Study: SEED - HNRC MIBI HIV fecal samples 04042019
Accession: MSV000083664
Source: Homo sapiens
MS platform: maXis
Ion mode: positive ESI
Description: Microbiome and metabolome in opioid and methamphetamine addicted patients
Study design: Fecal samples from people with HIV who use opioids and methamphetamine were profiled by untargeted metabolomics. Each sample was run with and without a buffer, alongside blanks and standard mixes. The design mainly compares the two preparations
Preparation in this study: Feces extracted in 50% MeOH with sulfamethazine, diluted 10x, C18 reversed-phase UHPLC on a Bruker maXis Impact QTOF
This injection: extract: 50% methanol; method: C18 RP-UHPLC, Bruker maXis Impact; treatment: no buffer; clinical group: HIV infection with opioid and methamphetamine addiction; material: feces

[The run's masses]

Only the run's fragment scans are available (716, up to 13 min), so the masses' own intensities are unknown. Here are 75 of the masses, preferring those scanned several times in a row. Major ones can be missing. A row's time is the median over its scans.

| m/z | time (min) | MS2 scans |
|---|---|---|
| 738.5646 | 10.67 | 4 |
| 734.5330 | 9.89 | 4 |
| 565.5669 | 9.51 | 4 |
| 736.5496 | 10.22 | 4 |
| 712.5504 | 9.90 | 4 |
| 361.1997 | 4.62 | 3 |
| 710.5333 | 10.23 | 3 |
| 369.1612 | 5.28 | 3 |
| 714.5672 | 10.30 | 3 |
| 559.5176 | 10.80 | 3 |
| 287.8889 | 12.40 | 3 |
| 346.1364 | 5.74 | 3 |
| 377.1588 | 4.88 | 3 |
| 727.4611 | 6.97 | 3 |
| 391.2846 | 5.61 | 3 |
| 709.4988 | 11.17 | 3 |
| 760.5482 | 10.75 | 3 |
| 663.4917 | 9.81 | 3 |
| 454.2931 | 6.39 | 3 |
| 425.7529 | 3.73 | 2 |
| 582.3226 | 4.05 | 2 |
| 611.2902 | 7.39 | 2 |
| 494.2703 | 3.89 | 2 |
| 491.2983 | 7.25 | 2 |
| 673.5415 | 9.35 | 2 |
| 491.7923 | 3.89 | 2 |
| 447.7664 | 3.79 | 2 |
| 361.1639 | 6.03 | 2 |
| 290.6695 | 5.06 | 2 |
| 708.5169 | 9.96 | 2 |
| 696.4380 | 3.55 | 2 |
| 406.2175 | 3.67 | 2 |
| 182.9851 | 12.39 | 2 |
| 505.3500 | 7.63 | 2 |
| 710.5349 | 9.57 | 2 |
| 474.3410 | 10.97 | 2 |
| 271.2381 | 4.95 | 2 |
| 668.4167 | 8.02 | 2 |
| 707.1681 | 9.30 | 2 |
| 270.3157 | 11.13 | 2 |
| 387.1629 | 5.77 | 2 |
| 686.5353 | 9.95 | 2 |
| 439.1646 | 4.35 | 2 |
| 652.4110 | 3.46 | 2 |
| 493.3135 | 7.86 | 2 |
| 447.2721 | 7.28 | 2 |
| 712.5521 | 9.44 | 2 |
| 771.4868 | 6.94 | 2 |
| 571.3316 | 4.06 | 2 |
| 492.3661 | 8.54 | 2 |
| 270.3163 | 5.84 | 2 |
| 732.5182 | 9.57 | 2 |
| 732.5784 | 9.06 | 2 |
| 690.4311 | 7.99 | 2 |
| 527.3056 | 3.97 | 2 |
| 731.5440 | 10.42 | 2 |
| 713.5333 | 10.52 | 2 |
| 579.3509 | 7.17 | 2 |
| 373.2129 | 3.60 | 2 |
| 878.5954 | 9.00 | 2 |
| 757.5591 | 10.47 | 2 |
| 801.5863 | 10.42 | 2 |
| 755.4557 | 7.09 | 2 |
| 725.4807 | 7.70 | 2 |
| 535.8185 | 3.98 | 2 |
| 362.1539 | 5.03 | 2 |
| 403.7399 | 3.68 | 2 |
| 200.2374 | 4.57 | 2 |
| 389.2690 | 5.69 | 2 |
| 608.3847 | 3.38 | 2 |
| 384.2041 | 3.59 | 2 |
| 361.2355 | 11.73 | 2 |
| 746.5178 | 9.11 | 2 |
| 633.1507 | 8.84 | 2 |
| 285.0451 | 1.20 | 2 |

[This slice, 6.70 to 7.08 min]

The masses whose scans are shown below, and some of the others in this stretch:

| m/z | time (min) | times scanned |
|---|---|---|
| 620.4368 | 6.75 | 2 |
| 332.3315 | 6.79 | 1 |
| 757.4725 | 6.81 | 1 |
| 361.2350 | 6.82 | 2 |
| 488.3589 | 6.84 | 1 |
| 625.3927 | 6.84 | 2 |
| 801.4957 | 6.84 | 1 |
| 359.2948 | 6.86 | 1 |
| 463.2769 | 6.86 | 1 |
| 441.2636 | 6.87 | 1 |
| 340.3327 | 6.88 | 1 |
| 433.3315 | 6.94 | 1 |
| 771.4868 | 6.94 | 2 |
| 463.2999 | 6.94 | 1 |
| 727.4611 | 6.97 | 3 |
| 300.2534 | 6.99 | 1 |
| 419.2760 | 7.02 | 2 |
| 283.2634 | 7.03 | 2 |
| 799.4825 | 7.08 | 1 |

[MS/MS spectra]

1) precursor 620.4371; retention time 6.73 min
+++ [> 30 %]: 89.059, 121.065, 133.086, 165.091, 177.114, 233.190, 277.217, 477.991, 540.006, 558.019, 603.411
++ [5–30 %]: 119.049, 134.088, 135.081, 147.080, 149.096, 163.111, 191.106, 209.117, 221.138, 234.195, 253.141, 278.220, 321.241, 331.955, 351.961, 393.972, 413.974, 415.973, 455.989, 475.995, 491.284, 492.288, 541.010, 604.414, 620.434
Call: Composition C32H62NO10+; not identified further. Confidence 1.00. Likely class: Benzene and substituted derivatives.
Peak assignments:
  89.059 = C4H9O2+
  119.049 = C8H7O+
  121.065 = C8H9O+
  133.086 = C6H13O3+
  135.081 = C9H11O+
  147.080 = C10H11O+
  149.096 = C10H13O+
  163.111 = C11H15O+
  165.091 = C10H13O2+
  191.106 = C12H15O2+
  209.117 = C12H17O3+
  221.138 = C10H21O5+
  233.190 = C16H25O+
  277.217 = C18H29O2+
  321.241 = C20H33O3+
  491.284 = C24H43O10+
  603.411 = C32H59O10+
  620.434 = precursor

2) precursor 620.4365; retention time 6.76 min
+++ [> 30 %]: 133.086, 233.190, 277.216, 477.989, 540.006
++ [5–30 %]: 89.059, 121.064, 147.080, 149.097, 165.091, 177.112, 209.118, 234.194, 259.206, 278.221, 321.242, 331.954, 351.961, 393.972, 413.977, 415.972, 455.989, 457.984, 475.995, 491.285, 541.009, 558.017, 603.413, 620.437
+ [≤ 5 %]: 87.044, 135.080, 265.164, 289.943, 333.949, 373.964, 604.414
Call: Composition C32H62NO10+; not identified further. A better scan would help confirm this. Some main peaks are unassigned, so the spectrum may be mixed.

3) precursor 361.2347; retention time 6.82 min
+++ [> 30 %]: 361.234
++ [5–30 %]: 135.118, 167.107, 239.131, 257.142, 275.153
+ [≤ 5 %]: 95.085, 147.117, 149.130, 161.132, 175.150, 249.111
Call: Ion formula probably C20H34NaO4+. A better scan would help confirm this. Confidence 0.74.
Peak assignments:
  95.085 = C7H11+
  135.118 = C10H15+
  147.117 = C11H15+
  161.132 = C12H17+
  167.107 = C10H15O2+
  249.111 = C12H18NaO4+
  361.234 = precursor

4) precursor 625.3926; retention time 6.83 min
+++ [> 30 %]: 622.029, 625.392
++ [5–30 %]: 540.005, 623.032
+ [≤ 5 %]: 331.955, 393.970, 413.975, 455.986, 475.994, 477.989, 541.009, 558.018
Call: Composition C32H58NaO10+; not identified further. Another ion of the same compound would help confirm this. Some main peaks are unassigned, so the spectrum may be mixed.

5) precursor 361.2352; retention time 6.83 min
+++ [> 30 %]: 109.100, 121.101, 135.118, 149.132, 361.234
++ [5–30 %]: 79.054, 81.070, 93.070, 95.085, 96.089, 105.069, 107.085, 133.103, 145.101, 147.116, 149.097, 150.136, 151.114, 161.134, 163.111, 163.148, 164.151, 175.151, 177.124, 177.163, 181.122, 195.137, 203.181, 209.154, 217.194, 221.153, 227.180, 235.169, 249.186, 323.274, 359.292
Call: Ion C20H34NaO4+, likely [M+Na]+ of C20H34O4; structure open. Confidence 0.81.
Peak assignments:
  79.054 = C6H7+
  81.070 = C6H9+
  93.070 = C7H9+
  95.085 = C7H11+
  105.069 = C8H9+
  107.085 = C8H11+
  109.100 = C8H13+
  121.101 = C9H13+
  145.101 = C11H13+
  147.116 = C11H15+
  149.097 = C10H13O+
  149.132 = C11H17+
  163.111 = C11H15O+
  163.148 = C12H19+
  177.163 = C13H21+
  181.122 = C11H17O2+
  209.154 = C13H21O2+
  217.194 = C16H25+
  221.153 = C14H21O2+
  227.180 = C17H23+
  235.169 = C15H23O2+
  361.234 = precursor
Ranked candidates for C20H34O4 [M+Na]+:
  0.13 aphidicolin, CC1(CO)C(O)CCC2(C)C1CCC1CC3CC12CCC3(O)CO
  0.06 Kirenol, CC1(C(O)CO)C=C2CCC3C(C)(CO)CC(O)CC3(C)C2CC1
  0.81 not listed

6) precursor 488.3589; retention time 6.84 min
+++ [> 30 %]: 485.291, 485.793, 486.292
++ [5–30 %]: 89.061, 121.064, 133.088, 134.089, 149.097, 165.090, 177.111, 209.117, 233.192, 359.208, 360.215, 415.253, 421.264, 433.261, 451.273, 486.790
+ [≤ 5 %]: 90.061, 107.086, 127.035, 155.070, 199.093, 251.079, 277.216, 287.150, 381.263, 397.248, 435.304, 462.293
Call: Ion formula probably C26H50NO7+. Some main peaks are unassigned, so the spectrum may be mixed.

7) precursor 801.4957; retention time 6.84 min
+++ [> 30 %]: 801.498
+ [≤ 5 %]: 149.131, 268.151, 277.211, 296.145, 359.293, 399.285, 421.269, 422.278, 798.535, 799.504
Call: Ion formula probably C40H74NaO14+. Another ion of the same compound would help confirm this.

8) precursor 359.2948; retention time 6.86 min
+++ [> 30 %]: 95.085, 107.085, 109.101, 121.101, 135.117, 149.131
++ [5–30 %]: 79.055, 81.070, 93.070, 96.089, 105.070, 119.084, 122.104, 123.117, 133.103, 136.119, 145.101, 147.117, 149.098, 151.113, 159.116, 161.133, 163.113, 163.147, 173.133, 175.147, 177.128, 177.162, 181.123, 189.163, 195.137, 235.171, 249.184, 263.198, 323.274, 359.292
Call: [M+H-H2O]+ of C24H40O3; best candidate, uncertain: Lithocholic acid, CC(CCC(=O)O)C1CCC2C3CCC4CC(O)CCC4(C)C3CCC12C. Confidence 0.60. Likely class: Steroids and steroid derivatives.
Peak assignments:
  79.055 = C6H7+
  81.070 = C6H9+
  93.070 = C7H9+
  95.085 = C7H11+
  105.070 = C8H9+
  107.085 = C8H11+
  109.101 = C8H13+
  121.101 = C9H13+
  123.117 = C9H15+
  135.117 = C10H15+
  145.101 = C11H13+
  147.117 = C11H15+
  149.131 = C11H17+
  159.116 = C12H15+
  161.133 = C12H17+
  163.113 = C11H15O+
  163.147 = C12H19+
  173.133 = C13H17+
  175.147 = C13H19+
  177.128 = C12H17O+
  181.123 = C11H17O2+
  189.163 = C14H21+
  195.137 = C12H19O2+
  323.274 = C24H35+
  359.292 = precursor
Ranked candidates for C24H40O3 [M+H-H2O]+:
  0.60 Lithocholic acid, CC(CCC(=O)O)C1CCC2C3CCC4CC(O)CCC4(C)C3CCC12C
  0.04 CC(CCC(=O)O)C1CCC2C3CCC4CCCC(O)C4(C)C3CCC12C
  0.03 7alpha-Hydroxy-5beta-cholan-24-oic Acid, CC(CCC(=O)O)C1CCC2C3C(O)CC4CCCCC4(C)C3CCC12C
  0.33 not listed

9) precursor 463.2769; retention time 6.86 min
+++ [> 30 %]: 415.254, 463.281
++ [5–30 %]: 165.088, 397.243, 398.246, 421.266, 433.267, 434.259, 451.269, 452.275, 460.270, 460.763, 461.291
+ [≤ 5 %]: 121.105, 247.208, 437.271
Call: Precursor loses CH2O to 433.267, C2H2O to 421.266. No confident formula. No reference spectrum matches.

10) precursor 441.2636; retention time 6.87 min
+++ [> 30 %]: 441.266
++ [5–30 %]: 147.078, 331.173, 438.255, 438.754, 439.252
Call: Ion formula probably C27H37O5+. A better scan would help confirm this.

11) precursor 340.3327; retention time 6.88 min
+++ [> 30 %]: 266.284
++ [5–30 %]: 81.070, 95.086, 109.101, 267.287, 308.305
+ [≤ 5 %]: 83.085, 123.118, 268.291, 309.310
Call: Precursor loses CH4O to 308.305. Candidate ion formulas, none certain: C20H42N3O+, score 0.80. The first would be C20H41N3O as [M+H]+. Assuming C20H42N3O+: assigned product ions: 308.305 C19H38N3+, 266.284 C18H36N+, 109.101 C8H13+, 95.086 C7H11+, 81.070 C6H9+. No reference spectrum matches.

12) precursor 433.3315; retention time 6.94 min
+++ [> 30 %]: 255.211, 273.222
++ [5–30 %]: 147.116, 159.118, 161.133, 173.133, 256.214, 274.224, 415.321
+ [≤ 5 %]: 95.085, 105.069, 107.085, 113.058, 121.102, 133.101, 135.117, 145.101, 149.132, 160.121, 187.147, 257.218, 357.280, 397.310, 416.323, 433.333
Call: Tentatively Barbourgenin, CC1C2C(CC3C4CCC5CC(O)CCC5(C)C4CCC32C)OC12CCC(CO)CO2 or a related isomer (C27H44O4, [M+H]+). Confidence 0.50.
Peak assignments:
  145.101 = C11H13+
  147.116 = C11H15+
  161.133 = C12H17+
  173.133 = C13H17+
  255.211 = C19H27+
  273.222 = C19H29O+
  415.321 = C27H43O3+
  433.333 = precursor

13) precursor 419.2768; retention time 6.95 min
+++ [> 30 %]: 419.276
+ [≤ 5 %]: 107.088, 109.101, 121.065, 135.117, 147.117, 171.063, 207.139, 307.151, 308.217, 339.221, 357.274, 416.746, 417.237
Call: Ion formula probably C23H40NaO5+. A better scan would help confirm this. Confidence 0.81.
Peak assignments:
  109.101 = C8H13+
  121.065 = C8H9O+
  135.117 = C10H15+
  147.117 = C11H15+
  171.063 = C6H12NaO4+
  207.139 = C13H19O2+
  307.151 = C15H24NaO5+
  419.276 = precursor

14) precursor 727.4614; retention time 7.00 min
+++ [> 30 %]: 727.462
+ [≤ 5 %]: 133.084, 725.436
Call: Composition C37H68NaO12+; not identified further. Another ion of the same compound would help confirm this.

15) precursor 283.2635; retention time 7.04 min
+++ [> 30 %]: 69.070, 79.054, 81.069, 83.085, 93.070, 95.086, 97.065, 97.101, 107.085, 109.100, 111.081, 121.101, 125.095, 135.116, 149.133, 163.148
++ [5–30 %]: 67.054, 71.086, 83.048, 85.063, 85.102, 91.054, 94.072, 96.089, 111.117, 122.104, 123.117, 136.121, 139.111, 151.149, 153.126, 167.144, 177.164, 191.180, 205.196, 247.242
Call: Ion C18H35O2+, likely [M+H]+ of C18H34O2; structure open. Confidence 0.86. Likely class: Fatty Acyls.
Peak assignments:
  67.054 = C5H7+
  69.070 = C5H9+
  71.086 = C5H11+
  79.054 = C6H7+
  81.069 = C6H9+
  83.048 = C5H7O+
  83.085 = C6H11+
  85.102 = C6H13+
  91.054 = C7H7+
  93.070 = C7H9+
  95.086 = C7H11+
  97.065 = C6H9O+
  97.101 = C7H13+
  107.085 = C8H11+
  109.100 = C8H13+
  111.081 = C7H11O+
  111.117 = C8H15+
  121.101 = C9H13+
  123.117 = C9H15+
  125.095 = C8H13O+
  135.116 = C10H15+
  139.111 = C9H15O+
  149.133 = C11H17+
  167.144 = C11H19O+
  247.242 = C18H31+

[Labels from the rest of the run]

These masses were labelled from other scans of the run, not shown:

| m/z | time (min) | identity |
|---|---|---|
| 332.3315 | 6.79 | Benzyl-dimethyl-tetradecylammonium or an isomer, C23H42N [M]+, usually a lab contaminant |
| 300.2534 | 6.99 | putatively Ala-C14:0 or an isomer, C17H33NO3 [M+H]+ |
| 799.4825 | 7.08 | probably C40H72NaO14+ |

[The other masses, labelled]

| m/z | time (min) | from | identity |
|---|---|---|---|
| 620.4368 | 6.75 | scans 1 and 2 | C32H62NO10+ |
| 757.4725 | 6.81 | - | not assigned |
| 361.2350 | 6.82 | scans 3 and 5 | probably C20H34O4 [M+Na]+ |
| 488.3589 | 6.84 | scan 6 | tentatively C26H50NO7+ (the spectrum may be mixed) |
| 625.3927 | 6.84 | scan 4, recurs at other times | probably C32H58NaO10+ (the spectrum may be mixed) (perhaps background, or a peak's tail) |
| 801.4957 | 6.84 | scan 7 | tentatively C40H74NaO14+ |
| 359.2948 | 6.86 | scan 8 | tentatively Lithocholic acid, C24H40O3 [M+H-H2O]+ |
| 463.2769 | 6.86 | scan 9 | not assigned |
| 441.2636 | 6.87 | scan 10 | tentatively C27H37O5+ |
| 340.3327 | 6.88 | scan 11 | not assigned |
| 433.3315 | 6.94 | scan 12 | tentatively Barbourgenin or an isomer, C27H44O4 [M+H]+ |
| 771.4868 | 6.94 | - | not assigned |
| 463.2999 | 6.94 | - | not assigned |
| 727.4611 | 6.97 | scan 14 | probably C37H68NaO12+ |
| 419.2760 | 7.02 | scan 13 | tentatively C23H40NaO5+ |
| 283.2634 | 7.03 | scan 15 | probably C18H34O2 [M+H]+ |